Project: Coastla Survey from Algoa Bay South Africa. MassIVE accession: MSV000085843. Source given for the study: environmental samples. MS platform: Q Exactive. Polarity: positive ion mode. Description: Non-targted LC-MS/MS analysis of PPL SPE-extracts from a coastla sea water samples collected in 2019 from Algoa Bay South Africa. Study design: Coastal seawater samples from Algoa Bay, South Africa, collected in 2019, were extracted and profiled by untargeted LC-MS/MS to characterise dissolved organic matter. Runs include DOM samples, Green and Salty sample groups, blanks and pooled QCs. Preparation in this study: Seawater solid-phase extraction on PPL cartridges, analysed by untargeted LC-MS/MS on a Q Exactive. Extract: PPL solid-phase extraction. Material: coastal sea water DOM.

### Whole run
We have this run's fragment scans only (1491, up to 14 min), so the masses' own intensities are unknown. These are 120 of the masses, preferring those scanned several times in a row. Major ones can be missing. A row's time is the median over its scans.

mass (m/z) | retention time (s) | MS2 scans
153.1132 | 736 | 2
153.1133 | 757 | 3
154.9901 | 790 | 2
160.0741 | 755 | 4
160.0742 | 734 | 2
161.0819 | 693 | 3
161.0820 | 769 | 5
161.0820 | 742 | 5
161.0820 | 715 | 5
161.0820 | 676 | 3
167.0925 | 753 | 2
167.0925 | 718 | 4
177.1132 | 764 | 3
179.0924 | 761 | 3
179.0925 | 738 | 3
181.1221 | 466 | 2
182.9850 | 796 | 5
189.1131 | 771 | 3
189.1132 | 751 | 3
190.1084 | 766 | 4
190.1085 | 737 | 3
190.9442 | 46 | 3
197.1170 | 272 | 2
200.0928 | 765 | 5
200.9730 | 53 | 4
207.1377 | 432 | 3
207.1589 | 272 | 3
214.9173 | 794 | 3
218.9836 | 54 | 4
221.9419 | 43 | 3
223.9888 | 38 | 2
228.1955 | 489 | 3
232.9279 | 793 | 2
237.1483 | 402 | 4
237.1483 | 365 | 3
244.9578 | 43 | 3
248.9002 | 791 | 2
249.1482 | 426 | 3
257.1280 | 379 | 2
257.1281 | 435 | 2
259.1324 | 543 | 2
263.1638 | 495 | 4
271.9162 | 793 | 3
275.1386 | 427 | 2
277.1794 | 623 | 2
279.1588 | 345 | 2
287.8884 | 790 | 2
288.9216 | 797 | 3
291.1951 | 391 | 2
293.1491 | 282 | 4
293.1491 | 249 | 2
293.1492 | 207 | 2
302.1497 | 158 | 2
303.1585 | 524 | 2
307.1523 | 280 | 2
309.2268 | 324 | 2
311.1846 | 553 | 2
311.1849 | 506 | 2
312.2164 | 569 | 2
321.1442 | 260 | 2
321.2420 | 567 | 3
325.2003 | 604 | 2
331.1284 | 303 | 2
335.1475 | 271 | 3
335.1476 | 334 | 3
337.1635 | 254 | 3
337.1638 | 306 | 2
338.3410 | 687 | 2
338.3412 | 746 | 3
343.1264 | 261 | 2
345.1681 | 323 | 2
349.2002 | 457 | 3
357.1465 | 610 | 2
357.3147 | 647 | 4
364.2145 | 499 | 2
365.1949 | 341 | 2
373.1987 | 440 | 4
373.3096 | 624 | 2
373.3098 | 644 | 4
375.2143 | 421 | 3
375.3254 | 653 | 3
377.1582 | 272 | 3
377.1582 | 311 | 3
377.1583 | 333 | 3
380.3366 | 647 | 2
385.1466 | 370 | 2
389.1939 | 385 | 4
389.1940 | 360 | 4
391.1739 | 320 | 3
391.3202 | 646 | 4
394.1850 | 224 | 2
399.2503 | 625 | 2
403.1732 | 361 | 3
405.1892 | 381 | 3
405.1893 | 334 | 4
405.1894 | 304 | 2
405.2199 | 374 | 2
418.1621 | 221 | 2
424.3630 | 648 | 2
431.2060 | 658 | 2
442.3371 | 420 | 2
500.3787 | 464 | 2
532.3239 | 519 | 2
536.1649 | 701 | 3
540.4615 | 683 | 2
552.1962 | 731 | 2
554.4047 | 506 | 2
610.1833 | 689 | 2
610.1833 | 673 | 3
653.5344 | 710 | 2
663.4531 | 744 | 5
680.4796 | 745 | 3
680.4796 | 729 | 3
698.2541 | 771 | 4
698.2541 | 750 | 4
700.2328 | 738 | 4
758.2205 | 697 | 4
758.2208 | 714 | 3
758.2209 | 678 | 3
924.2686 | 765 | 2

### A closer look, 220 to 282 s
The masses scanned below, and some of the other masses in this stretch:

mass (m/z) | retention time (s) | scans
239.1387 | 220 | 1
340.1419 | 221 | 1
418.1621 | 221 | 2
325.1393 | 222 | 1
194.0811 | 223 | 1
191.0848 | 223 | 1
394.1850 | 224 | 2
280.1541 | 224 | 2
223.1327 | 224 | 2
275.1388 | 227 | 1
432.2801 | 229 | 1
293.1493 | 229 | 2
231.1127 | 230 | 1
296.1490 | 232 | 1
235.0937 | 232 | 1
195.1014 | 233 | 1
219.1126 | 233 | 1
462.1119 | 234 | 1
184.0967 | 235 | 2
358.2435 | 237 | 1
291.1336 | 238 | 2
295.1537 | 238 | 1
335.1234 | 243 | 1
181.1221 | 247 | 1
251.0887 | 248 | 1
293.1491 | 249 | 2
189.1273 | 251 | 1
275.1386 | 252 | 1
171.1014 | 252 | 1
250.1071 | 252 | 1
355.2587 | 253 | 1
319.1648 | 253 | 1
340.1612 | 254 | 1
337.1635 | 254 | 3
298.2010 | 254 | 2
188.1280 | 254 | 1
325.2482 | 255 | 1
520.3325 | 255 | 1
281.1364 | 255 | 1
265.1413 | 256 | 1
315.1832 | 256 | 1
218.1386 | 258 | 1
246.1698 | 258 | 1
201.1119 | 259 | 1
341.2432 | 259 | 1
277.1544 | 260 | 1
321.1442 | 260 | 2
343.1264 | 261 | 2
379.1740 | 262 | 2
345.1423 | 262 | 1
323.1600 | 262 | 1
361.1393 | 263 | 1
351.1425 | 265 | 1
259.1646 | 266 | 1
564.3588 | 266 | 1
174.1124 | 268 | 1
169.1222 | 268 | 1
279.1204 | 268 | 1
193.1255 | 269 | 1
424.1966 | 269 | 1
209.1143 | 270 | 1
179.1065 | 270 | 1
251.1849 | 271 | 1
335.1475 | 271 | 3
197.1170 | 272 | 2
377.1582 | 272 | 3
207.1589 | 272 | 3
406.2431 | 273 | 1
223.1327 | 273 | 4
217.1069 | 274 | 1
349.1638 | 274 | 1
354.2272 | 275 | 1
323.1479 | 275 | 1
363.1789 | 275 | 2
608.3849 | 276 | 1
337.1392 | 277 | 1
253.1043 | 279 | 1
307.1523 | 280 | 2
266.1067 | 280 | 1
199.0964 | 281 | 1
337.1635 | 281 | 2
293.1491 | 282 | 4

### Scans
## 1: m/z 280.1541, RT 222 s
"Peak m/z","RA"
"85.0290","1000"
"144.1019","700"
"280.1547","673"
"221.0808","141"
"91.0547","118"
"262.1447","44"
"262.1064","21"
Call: The ion is C15H22NO4+. Estimated probability 1.00. Likely class: Fatty Acyls.
Peak formulas, by exact mass: 280.1547: precursor; 262.1447: C15H20NO3+ loss of H2O; 221.0808: C12H13O4+ loss of C3H9N; 144.1019: C7H14NO2+; 91.0547: C7H7+; 85.0290: C4H5O2+

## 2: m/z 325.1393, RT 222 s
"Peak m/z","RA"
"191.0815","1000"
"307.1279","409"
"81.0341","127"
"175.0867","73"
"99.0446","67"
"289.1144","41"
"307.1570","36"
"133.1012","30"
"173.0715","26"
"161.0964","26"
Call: Likely Quinoxalinedione + 2Methyl +, Cc1cc2[nH]c(=O)c(=O)n(CC(O)C(O)C(O)CO)c2cc1C (C15H20N2O6, [M+H]+). Estimated probability 0.81. Likely class: Diazanaphthalenes.
Chance of each structure for C15H20N2O6 [M+H]+: Quinoxalinedione + 2Methyl +, Cc1cc2[nH]c(=O)c(=O)n(CC(O)C(O)C(O)CO)c2cc1C 81%; none of these 19%
Peak formulas, by exact mass: 191.0815: C10H11N2O2+; 175.0867: C10H11N2O+; 99.0446: C5H7O2+; 81.0341: C5H5O+

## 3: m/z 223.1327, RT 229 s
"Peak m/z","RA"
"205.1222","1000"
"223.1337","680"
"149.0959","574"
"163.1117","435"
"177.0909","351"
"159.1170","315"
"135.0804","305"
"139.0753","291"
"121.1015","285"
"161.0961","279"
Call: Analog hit: 2-(6-hydroxy-6-methyloctyl)-2H-furan-5-one | CCC(C)(O)CCCCCC1C=CC(=O)O1 | [M+H-H2O]+ | delta +13.9793 | +O -H2. Ion formula C13H19O3+. Treat the relationship as a lead only.
Peak formulas, by exact mass: 223.1337: precursor; 205.1222: C13H17O2+ loss of H2O; 163.1117: C11H15O+ loss of C2H4O2; 161.0961: C11H13O+ loss of C2H6O2; 149.0959: C10H13O+ loss of C3H6O2; 139.0753: C8H11O2+ loss of C5H8O; 135.0804: C9H11O+ loss of C4H8O2

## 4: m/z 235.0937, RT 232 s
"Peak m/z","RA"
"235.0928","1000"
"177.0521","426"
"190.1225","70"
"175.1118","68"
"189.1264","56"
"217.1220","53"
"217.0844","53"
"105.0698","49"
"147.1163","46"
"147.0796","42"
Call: Neutral losses: H2O to 217.0844. By mass alone: 105.0698 C8H9+.

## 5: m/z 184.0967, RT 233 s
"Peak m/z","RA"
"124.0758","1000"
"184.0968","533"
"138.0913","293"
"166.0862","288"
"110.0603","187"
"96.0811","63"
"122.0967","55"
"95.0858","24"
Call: Ion C9H14NO3+, likely [M+H]+ of C9H13NO3; structure open. Estimated probability 0.91.
Chance of each structure for C9H13NO3 [M+H]+: CC1(C)OC(=O)C2C(=O)NCCC21 7%; O=C(O)CC12CCCN1C(=O)CC2 (in silico) 4%; none of these 89%
Peak formulas, by exact mass: 184.0968: precursor; 166.0862: C9H12NO2+ loss of H2O; 138.0913: C8H12NO+ loss of CH2O2; 124.0758: C7H10NO+ loss of C2H4O2; 122.0967: C8H12N+ loss of CH2O3; 110.0603: C6H8NO+ loss of C3H6O2; 96.0811: C6H10N+ loss of C3H4O3

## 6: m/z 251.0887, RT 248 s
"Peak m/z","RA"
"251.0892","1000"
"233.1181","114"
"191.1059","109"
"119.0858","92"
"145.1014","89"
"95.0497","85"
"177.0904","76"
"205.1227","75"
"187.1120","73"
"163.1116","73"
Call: Ion C11H16NaO5+, likely [M+Na]+ of C11H16O5; structure open. Estimated probability 0.78.
Peak formulas, by exact mass: 251.0892: precursor; 177.0904: C11H13O2+; 119.0858: C9H11+; 95.0497: C6H7O+

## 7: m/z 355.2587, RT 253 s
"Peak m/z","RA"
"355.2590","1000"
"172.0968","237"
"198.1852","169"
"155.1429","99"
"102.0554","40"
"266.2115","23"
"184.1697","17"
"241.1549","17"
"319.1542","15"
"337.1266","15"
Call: Tentative formulas, best first: C19H35N2O4+ 0.72. Top candidate: [M+H]+ of C19H34N2O4. If C19H35N2O4+: assigned product ions: 266.2115 C16H28NO2+, 241.1549 C12H21N2O3+, 198.1852 C12H24NO+, 184.1697 C11H22NO+, 172.0968 C8H14NO3+, 155.1429 C10H19O+, 102.0554 C4H8NO2+.

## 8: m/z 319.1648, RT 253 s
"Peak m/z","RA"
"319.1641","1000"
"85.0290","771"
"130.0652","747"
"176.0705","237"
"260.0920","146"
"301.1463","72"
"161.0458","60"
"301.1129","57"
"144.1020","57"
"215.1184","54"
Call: Ion C17H23N2O4+, likely [M+H]+ of C17H22N2O4; structure open. Estimated probability 0.83.
Chance of each structure for C17H22N2O4 [M+H]+: C[N+](C)(C)CC(CC(=O)[O-])OC(=O)Cc1c[nH]c2ccccc12 32%; C[N+](C)(C)CC(CC(=O)[O-])OC(=O)Cn1ccc2ccccc21 (in silico) 3%; none of these 65%
Peak formulas, by exact mass: 319.1641: precursor; 260.0920: C14H14NO4+ loss of C3H9N; 215.1184: C13H15N2O+; 176.0705: C10H10NO2+; 144.1020: C7H14NO2+; 130.0652: C9H8N+; 85.0290: C4H5O2+

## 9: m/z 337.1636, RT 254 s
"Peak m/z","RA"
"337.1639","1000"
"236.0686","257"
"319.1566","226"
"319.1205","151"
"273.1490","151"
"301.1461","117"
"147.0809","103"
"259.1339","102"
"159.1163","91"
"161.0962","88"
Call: Neutral losses: CH2O2 + H2O to 273.1490.

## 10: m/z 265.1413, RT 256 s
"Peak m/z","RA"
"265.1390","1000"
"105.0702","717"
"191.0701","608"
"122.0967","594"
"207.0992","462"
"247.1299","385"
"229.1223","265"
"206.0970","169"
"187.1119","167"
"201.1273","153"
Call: By mass alone: 122.0967 C8H12N+.

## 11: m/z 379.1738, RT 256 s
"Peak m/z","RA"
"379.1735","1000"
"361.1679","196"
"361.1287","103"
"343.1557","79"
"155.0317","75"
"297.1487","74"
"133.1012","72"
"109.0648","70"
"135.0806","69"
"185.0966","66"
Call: By mass alone: 135.0806 C9H11O+, 109.0648 C7H9O+.

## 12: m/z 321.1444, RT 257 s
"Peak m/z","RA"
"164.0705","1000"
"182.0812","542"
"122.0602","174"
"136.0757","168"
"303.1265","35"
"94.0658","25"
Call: The ion is C16H21N2O5+. Estimated probability 0.98.
Peak formulas, by exact mass: 182.0812: C9H12NO3+; 164.0705: C9H10NO2+; 136.0757: C8H10NO+; 122.0602: C7H8NO+

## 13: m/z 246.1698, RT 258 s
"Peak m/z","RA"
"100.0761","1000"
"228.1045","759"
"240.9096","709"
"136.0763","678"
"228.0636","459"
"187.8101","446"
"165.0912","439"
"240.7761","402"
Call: Tentative composition C12H24NO4+.

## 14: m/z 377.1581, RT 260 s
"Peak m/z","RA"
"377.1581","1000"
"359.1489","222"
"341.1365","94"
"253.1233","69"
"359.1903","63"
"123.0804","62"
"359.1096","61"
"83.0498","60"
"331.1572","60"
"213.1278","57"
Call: Tentative composition C20H25O7+. Estimated probability 0.57.
Peak formulas, by exact mass: 377.1581: precursor; 359.1489: C20H23O6+ loss of H2O; 253.1233: C17H17O2+; 213.1278: C15H17O+; 123.0804: C8H11O+; 83.0498: C5H7O+

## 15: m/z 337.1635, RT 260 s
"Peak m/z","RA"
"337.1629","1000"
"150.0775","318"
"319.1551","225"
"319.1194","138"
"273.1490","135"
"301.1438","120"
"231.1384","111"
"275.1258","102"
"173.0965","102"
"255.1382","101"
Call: Neutral losses: H2O to 319.1551, 2 H2O to 301.1438, CH2O2 + H2O to 273.1490. By mass alone: 150.0775 C6H8N5+.

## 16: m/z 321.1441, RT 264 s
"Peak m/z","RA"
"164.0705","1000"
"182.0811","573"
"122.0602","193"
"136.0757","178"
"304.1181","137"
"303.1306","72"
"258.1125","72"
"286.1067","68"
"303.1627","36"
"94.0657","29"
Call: The ion is C16H21N2O5+. Estimated probability 0.97.
Peak formulas, by exact mass: 304.1181: C16H18NO5+ loss of NH3; 258.1125: C15H16NO3+ loss of CH5NO2; 182.0811: C9H12NO3+; 164.0705: C9H10NO2+; 136.0757: C8H10NO+; 122.0602: C7H8NO+

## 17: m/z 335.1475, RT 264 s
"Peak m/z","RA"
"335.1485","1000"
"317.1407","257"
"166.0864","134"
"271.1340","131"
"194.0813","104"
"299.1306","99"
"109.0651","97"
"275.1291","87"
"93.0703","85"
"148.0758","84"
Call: Tentative composition C18H23O6+. This scan alone may not settle the call. Estimated probability 0.78.
Peak formulas, by exact mass: 335.1485: precursor; 275.1291: C16H19O4+ loss of C2H4O2; 271.1340: C17H19O3+ loss of CH2O2 + H2O; 109.0651: C7H9O+; 93.0703: C7H9+

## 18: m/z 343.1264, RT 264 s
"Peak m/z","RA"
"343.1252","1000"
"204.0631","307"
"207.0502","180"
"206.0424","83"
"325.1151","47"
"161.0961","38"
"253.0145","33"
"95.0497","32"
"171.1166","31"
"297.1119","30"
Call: The ion is C16H20N2NaO5+. This ion alone may not settle the call. Estimated probability 0.92.
Peak formulas, by exact mass: 343.1252: precursor; 207.0502: C8H10NNaO4+•; 206.0424: C8H9NNaO4+; 204.0631: C9H11NNaO3+; 171.1166: C13H15+; 161.0961: C11H13O+; 95.0497: C6H7O+

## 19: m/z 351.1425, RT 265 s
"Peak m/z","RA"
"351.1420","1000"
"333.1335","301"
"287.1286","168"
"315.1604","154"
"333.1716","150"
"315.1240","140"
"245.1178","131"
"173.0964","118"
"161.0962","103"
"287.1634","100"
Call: Neutral losses: H2O to 333.1335, CH2O2 + H2O to 287.1286.

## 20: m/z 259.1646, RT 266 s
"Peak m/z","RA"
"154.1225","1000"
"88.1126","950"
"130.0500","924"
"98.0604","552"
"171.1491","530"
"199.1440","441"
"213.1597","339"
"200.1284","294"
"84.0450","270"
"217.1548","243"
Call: Ion C12H23N2O4+, likely [M+H]+ of C12H22N2O4; structure open. Estimated probability 0.98. Likely class: Carboxylic acids and derivatives.
Chance of each structure for C12H22N2O4 [M+H]+: CCCCCNC(=O)CCC(NC(C)=O)C(=O)O (in silico) 9%; CC(=O)NC(CCC(=O)NCCC(C)C)C(=O)O (in silico) 4%; none of these 87%
Peak formulas, by exact mass: 217.1548: C10H21N2O3+ loss of C2H2O; 213.1597: C11H21N2O2+ loss of CH2O2; 200.1284: C10H18NO3+ loss of C2H5NO; 199.1440: C10H19N2O2+ loss of C2H4O2; 171.1491: C9H19N2O+ loss of C3H4O3; 154.1225: C9H16NO+; 130.0500: C5H8NO3+; 98.0604: C5H8NO+; 88.1126: C5H14N+; 84.0450: C4H6NO+

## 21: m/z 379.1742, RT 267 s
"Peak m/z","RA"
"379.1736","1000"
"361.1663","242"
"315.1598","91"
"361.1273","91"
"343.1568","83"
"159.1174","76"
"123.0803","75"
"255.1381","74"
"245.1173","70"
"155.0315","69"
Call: Ion C20H27O7+, likely [M+H]+ of C20H26O7; structure open. Estimated probability 0.84.
Peak formulas, by exact mass: 379.1736: precursor; 361.1663: C20H25O6+ loss of H2O; 315.1598: C19H23O4+ loss of CH2O2 + H2O; 255.1381: C17H19O2+; 245.1173: C15H17O3+; 159.1174: C12H15+; 123.0803: C8H11O+

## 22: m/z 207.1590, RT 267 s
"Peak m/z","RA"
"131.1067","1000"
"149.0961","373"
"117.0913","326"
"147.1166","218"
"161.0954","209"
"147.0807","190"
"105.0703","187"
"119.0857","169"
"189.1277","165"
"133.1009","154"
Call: Ion C10H23O4+, likely [M+H]+ of C10H22O4; structure open. Estimated probability 0.98. Likely class: Organooxygen compounds.
Peak formulas, by exact mass: 131.1067: C7H15O2+ loss of C3H8O2; 119.0857: C9H11+; 117.0913: C6H13O2+ loss of C4H10O2; 105.0703: C8H9+

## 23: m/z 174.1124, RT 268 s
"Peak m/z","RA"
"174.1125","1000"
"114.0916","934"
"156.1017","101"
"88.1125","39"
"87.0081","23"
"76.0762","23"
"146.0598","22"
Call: Ion C8H16NO3+, likely [M+H]+ of C8H15NO3; structure open. Estimated probability 0.97.
Chance of each structure for C8H15NO3 [M+H]+: 3-(3-methylbutylamino)-3-oxopropanoic acid, CC(C)CCNC(=O)CC(=O)O 12%; 3-oxo-3-(pentylamino)propanoic acid, CCCCCNC(=O)CC(=O)O 5%; none of these 83%
Peak formulas, by exact mass: 174.1125: precursor; 156.1017: C8H14NO2+ loss of H2O; 114.0916: C6H12NO+ loss of C2H4O2; 88.1125: C5H14N+ loss of C3H2O3

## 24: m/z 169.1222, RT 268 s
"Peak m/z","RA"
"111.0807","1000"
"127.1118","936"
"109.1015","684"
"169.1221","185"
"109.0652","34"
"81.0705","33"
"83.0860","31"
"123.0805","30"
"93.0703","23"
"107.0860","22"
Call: The ion is C10H17O2+. Estimated probability 1.00.
Peak formulas, by exact mass: 169.1221: precursor; 127.1118: C8H15O+ loss of C2H2O; 111.0807: C7H11O+ loss of C3H6O; 109.1015: C8H13+ loss of C2H4O2

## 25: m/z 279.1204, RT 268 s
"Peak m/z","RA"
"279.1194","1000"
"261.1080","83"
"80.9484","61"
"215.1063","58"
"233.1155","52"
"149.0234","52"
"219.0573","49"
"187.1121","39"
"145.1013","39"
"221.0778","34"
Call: Neutral losses: CH2O2 to 233.1155.

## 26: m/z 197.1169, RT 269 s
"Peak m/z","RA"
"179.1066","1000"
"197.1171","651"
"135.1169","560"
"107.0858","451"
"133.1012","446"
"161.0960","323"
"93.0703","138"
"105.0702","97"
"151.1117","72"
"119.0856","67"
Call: Putatively Loliolide (C11H16O3, [M+H]+): CC1(C)CC(O)CC2(C)OC(=O)C=C12. Class: Organoheterocyclic compounds / Benzofurans.
Peak formulas, by exact mass: 197.1171: precursor; 179.1066: C11H15O2+ loss of H2O; 161.0960: C11H13O+ loss of 2 H2O; 151.1117: C10H15O+ loss of CH2O2; 135.1169: C10H15+ loss of CH2O3; 119.0856: C9H11+ loss of C2H6O3; 107.0858: C8H11+ loss of C3H6O3; 105.0702: C8H9+ loss of C3H8O3; 93.0703: C7H9+

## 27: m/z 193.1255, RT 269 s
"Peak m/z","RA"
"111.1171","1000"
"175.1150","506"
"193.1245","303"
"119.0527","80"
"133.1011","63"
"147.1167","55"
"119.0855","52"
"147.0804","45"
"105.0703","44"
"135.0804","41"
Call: Ion C9H21O2S+, likely [M+H]+ of C9H20O2S; structure open. Estimated probability 0.95.
Chance of each structure for C9H20O2S [M+H]+: CCCCCC(O)CC[S+](C)[O-] (in silico) 12%; none of these 88%
Peak formulas, by exact mass: 193.1245: precursor; 175.1150: C9H19OS+ loss of H2O; 119.0527: C5H11OS+ loss of C4H10O; 111.1171: C8H15+

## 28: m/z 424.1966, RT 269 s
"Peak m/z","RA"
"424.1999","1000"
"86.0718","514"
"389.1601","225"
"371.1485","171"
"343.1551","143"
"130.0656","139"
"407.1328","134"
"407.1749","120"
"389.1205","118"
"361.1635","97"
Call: Neutral losses: H2O + NH3 to 389.1601. By mass alone: 130.0656 C9H8N+, 86.0718 C3H8N3+.

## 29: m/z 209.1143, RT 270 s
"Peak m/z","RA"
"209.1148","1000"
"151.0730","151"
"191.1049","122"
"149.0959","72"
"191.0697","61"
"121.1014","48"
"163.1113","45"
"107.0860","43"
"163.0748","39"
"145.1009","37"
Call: Ion C10H18NaO3+, likely [M+Na]+ of C10H18O3; structure open. Estimated probability 0.85.
Peak formulas, by exact mass: 209.1148: precursor; 191.1049: C10H16NaO2+ loss of H2O; 151.0730: C7H12NaO2+ loss of C3H6O; 149.0959: C10H13O+; 107.0860: C8H11+

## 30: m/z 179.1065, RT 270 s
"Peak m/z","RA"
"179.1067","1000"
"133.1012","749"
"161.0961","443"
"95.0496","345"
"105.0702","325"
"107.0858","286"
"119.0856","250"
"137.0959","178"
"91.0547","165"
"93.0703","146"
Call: Comes out with scan 26, and the two masses fit one molecule, C11H16O3, as [M+H]+ there and [M+H-H2O]+ here. That would make the ion C11H15O2+.
Peak formulas, by exact mass: 179.1067: precursor; 161.0961: C11H13O+ loss of H2O; 137.0959: C9H13O+ loss of C2H2O; 119.0856: C9H11+ loss of C2H4O2; 107.0858: C8H11+ loss of C3H4O2; 105.0702: C8H9+ loss of C3H6O2; 95.0496: C6H7O+ loss of C5H8O; 93.0703: C7H9+ loss of C4H6O2; 91.0547: C7H7+ loss of C4H8O2

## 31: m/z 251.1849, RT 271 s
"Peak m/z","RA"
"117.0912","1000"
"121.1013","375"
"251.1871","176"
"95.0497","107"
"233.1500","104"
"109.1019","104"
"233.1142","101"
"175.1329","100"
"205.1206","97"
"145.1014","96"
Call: Ion C12H27O5+, likely [M+H]+ of C12H26O5; structure open. Estimated probability 0.95. Likely class: Organooxygen compounds.
Chance of each structure for C12H26O5 [M+H]+: Tetrapropylene glycol, CC(O)COC(C)COC(C)COC(C)CO 16%; 3-[3-[3-(3-hydroxypropoxy)propoxy]propoxy]propan-1-ol, OCCCOCCCOCCCOCCCO 7%; CC(O)COC(C)COCC(C)OCC(C)O 6%; CC(O)COCC(C)OC(C)COCC(C)O 4%; none of these 67%
Peak formulas, by exact mass: 251.1871: precursor; 175.1329: C9H19O3+ loss of C3H8O2; 117.0912: C6H13O2+; 109.1019: C8H13+; 95.0497: C6H7O+

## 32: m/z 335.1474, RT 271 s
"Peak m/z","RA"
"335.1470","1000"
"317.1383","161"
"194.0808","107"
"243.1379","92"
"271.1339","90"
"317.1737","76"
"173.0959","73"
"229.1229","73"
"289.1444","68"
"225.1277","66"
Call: Neutral losses: H2O to 317.1383, C6H10O5 to 173.0959. By mass alone: 173.0959 C12H13O+.

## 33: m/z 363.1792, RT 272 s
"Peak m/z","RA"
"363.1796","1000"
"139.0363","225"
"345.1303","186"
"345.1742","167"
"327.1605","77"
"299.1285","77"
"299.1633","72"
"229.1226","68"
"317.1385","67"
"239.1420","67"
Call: Tentative composition C20H27O6+. Estimated probability 0.59.
Peak formulas, by exact mass: 363.1796: precursor; 327.1605: C20H23O4+ loss of 2 H2O; 317.1385: C18H21O5+ loss of C2H6O; 299.1285: C18H19O4+; 229.1226: C15H17O2+

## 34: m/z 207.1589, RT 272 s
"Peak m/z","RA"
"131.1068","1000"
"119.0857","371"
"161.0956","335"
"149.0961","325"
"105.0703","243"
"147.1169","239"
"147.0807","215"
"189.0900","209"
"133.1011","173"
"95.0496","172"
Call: Ion C10H23O4+, likely [M+H]+ of C10H22O4; structure open. Estimated probability 0.98. Likely class: Organooxygen compounds.
Peak formulas, by exact mass: 131.1068: C7H15O2+ loss of C3H8O2; 119.0857: C9H11+; 105.0703: C8H9+; 95.0496: C6H7O+

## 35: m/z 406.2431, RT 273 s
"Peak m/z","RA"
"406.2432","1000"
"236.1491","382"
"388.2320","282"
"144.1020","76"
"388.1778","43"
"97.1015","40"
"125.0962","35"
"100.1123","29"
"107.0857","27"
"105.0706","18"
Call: Ion C19H36NO8+, likely [M+H]+ of C19H35NO8; structure open. Estimated probability 0.95. Likely class: Fatty Acyls.
Peak formulas, by exact mass: 406.2432: precursor; 236.1491: C10H22NO5+; 144.1020: C7H14NO2+; 125.0962: C8H13O+; 107.0857: C8H11+; 105.0706: C8H9+; 100.1123: C6H14N+; 97.1015: C7H13+

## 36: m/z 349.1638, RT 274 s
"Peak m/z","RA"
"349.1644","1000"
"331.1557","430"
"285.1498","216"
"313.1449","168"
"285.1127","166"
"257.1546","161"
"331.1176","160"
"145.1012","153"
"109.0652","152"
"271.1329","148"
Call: Ion C19H25O6+, likely [M+H]+ of C19H24O6; structure open. Estimated probability 0.84.
Chance of each structure for C19H24O6 [M+H]+: C=C(C)C1CC=C2C(=O)OC(CC3(C)CC(=O)C(CC(=O)C1)O3)C2O 8%; Abyssomicin I, CC1CCC(=O)C2=C3OC4(C)C(C)CC3(OC2=O)C(C=CC1O)C4O 7%; Eurycomalactone, CC1=CC(=O)C(O)C2(C)C1CC(=O)C1(C)C3C(=O)OC(C3C)C(O)C12 6%; none of these 79%
Peak formulas, by exact mass: 349.1644: precursor; 313.1449: C19H21O4+ loss of 2 H2O; 285.1498: C18H21O3+ loss of CH2O2 + H2O; 285.1127: C17H17O4+; 271.1329: C17H19O3+ loss of C2H6O3; 257.1546: C17H21O2+ loss of C2H4O4; 109.0652: C7H9O+

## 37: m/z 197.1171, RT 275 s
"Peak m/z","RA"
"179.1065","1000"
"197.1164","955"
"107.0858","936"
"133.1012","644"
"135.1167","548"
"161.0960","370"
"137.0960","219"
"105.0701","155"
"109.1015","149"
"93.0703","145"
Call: Loliolide, C11H16O3, [M+H]+, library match (level 2). SMILES CC1(C)CC(O)CC2(C)OC(=O)C=C12. Belongs to Organoheterocyclic compounds > Benzofurans.
Peak formulas, by exact mass: 197.1164: precursor; 179.1065: C11H15O2+ loss of H2O; 161.0960: C11H13O+ loss of 2 H2O; 137.0960: C9H13O+ loss of C2H4O2; 135.1167: C10H15+ loss of CH2O3; 109.1015: C8H13+ loss of C3H4O3; 107.0858: C8H11+ loss of C3H6O3; 105.0701: C8H9+ loss of C3H8O3; 93.0703: C7H9+

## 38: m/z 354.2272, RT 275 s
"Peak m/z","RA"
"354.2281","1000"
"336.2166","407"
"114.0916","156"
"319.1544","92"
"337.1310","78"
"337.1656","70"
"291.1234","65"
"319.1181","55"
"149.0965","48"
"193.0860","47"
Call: Tentative composition C19H32NO5+. Estimated probability 0.67.
Peak formulas, by exact mass: 354.2281: precursor; 336.2166: C19H30NO4+ loss of H2O; 193.0860: C11H13O3+; 149.0965: C10H13O+; 114.0916: C6H12NO+

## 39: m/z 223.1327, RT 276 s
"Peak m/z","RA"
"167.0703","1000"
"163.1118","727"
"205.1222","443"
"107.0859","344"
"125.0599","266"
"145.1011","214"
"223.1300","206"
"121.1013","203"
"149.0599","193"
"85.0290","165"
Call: The ion is C13H19O3+. Estimated probability 1.00.
Peak formulas, by exact mass: 205.1222: C13H17O2+ loss of H2O; 167.0703: C9H11O3+ loss of C4H8; 163.1118: C11H15O+ loss of C2H4O2; 149.0599: C9H9O2+ loss of C4H10O; 125.0599: C7H9O2+ loss of C6H10O; 107.0859: C8H11+; 85.0290: C4H5O2+

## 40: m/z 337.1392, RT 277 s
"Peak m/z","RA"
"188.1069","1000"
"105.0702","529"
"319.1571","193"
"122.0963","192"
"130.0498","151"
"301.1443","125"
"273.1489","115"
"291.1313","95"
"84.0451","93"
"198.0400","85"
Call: Ion C16H21N2O6+, likely [M+H]+ of C16H20N2O6; structure open. Estimated probability 0.95. Likely class: Carboxylic acids and derivatives.
Chance of each structure for C16H20N2O6 [M+H]+: O=C(O)CC(=O)NC(CCC(=O)NCCc1ccccc1)C(=O)O (in silico) 12%; none of these 88%
Peak formulas, by exact mass: 198.0400: C8H8NO5+; 188.1069: C12H14NO+; 130.0498: C5H8NO3+; 122.0963: C8H12N+; 105.0702: C8H9+; 84.0451: C4H6NO+

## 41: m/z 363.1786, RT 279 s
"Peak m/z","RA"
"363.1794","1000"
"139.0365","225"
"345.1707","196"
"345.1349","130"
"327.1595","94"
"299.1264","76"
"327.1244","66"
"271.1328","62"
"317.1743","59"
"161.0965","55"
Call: The ion is C20H27O6+. This scan alone may not settle the call. Estimated probability 0.90.
Peak formulas, by exact mass: 363.1794: precursor; 345.1707: C20H25O5+ loss of H2O; 327.1595: C20H23O4+ loss of 2 H2O; 317.1743: C19H25O4+ loss of CH2O2; 271.1328: C17H19O3+ loss of C3H8O3; 161.0965: C11H13O+

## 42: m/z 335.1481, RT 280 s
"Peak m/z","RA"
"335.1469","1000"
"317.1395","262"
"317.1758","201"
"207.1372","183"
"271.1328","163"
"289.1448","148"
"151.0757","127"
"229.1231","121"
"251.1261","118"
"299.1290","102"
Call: Neutral losses: H2O to 317.1395, 2 H2O to 299.1290, CH2O2 + H2O to 271.1328. By mass alone: 151.0757 C9H11O2+.

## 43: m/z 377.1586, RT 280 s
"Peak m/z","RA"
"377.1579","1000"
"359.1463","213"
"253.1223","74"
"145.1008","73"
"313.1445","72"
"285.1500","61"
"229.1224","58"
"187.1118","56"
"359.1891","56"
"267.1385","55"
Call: Ion C20H25O7+, likely [M+H]+ of C20H24O7; structure open. Estimated probability 0.85.
Chance of each structure for C20H24O7 [M+H]+: Ailanthone, C=C1C(O)C2(O)OCC34C(CC5C(C)=CC(=O)C(O)C5(C)C23)OC(=O)CC14 46%; Shinjudilactone, CC1=CC(=O)C(O)C2(C)C1CC1OC(=O)CC3C(C)C4(O)C(=O)OCC13C42 5%; none of these 49%
Peak formulas, by exact mass: 377.1579: precursor; 313.1445: C19H21O4+ loss of CH2O2 + H2O; 285.1500: C18H21O3+ loss of C2H4O4; 267.1385: C18H19O2+; 253.1223: C17H17O2+; 229.1224: C15H17O2+; 187.1118: C13H15O+

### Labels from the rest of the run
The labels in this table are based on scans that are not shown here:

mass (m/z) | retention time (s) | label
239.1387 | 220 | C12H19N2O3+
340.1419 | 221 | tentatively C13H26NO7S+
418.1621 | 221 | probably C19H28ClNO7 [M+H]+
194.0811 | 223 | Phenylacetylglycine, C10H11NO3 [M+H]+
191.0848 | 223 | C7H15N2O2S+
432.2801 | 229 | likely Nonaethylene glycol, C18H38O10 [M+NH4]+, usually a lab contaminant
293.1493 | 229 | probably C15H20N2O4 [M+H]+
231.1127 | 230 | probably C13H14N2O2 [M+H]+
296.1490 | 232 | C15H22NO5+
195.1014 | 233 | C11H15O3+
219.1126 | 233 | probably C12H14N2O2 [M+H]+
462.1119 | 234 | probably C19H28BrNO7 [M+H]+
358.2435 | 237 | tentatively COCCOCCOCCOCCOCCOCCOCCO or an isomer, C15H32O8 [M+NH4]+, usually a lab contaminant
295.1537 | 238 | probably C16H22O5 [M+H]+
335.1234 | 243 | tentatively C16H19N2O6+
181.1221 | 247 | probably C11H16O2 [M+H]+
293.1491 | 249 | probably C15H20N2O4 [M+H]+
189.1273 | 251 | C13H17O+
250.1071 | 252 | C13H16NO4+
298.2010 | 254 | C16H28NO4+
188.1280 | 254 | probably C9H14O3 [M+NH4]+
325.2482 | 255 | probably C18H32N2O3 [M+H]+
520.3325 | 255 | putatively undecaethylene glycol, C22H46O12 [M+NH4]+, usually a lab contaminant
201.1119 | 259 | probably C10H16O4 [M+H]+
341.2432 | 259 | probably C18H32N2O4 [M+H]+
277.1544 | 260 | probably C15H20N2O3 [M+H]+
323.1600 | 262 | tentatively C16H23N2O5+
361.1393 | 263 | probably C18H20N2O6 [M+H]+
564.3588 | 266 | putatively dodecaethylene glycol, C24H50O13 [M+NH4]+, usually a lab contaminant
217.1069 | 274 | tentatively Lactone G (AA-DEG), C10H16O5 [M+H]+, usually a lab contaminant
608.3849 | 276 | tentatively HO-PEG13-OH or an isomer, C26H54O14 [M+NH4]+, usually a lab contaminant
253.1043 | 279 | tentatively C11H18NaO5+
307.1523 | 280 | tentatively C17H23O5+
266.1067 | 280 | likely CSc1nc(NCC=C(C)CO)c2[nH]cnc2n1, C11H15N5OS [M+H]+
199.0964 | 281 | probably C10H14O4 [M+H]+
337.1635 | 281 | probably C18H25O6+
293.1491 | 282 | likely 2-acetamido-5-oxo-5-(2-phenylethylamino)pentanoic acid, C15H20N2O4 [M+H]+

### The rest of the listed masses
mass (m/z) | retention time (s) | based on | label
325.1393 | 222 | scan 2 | likely Quinoxalinedione + 2Methyl +, C15H20N2O6 [M+H]+
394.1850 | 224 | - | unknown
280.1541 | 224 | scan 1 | C15H22NO4+
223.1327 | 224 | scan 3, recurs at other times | C13H19O3+ (perhaps background, or a peak's tail)
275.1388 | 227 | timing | probably [M+H-H2O]+ of the molecule that gives 293.1493 (C15H20N2O4)
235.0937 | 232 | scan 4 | unknown
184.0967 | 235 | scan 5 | probably C9H13NO3 [M+H]+
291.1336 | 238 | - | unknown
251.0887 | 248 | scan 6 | probably C11H16O5 [M+Na]+
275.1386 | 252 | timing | probably [M+H-H2O]+ of the molecule that gives 293.1491 (C15H20N2O4)
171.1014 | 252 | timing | probably [M+H]+ of the molecule that gives 188.1280 (C9H14O3)
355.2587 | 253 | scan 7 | unknown
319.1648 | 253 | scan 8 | probably C17H22N2O4 [M+H]+
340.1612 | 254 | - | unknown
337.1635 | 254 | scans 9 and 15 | unknown
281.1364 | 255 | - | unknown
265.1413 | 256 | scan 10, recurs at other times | unknown (perhaps background, or a peak's tail)
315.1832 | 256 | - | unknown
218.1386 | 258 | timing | probably [M+NH4]+ of the molecule that gives 201.1119 (C10H16O4)
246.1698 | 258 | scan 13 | tentatively C12H24NO4+
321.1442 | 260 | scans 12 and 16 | C16H21N2O5+
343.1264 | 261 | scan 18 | probably C16H20N2NaO5+
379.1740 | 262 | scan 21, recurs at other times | probably C20H26O7 [M+H]+ (perhaps background, or a peak's tail)
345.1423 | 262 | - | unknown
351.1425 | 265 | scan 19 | unknown
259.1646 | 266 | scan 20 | probably C12H22N2O4 [M+H]+
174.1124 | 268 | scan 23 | probably C8H15NO3 [M+H]+
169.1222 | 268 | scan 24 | C10H17O2+
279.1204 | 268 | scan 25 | unknown
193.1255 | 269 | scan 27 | probably C9H20O2S [M+H]+
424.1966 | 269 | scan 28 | unknown
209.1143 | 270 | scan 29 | probably C10H18O3 [M+Na]+
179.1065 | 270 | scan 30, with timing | probably [M+H-H2O]+ of the molecule that gives 197.1170 (putatively Loliolide)
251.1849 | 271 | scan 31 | probably C12H26O5 [M+H]+
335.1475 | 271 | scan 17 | tentatively C18H23O6+
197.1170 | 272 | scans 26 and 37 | putatively Loliolide, C11H16O3 [M+H]+
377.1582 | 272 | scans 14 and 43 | probably C20H24O7 [M+H]+
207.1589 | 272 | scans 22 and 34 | probably C10H22O4 [M+H]+
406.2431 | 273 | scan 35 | probably C19H35NO8 [M+H]+
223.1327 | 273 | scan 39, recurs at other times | C13H19O3+ (perhaps background, or a peak's tail)
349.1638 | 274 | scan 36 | probably C19H24O6 [M+H]+
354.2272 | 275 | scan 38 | tentatively C19H32NO5+
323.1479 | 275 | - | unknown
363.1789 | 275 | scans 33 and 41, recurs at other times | tentatively C20H27O6+ (perhaps background, or a peak's tail)
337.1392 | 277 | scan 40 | probably C16H20N2O6 [M+H]+

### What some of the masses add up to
- At 229 s, 2 masses probably come from one molecule, C15H20N2O4: 293.1493 [M+H]+ and 275.1388 [M+H-H2O]+.
- At 249 s, 2 masses probably come from one molecule, C15H20N2O4: 293.1491 [M+H]+ and 275.1386 [M+H-H2O]+.
- At 254 s, 2 masses probably come from one molecule, C9H14O3: 188.1280 [M+NH4]+ and 171.1014 [M+H]+.
- At 259 s, 2 masses probably come from one molecule, C10H16O4: 201.1119 [M+H]+ and 218.1386 [M+NH4]+.
- At 272 s, 2 masses probably come from one molecule, putatively Loliolide (C11H16O3): 197.1170 [M+H]+ and 179.1065 [M+H-H2O]+.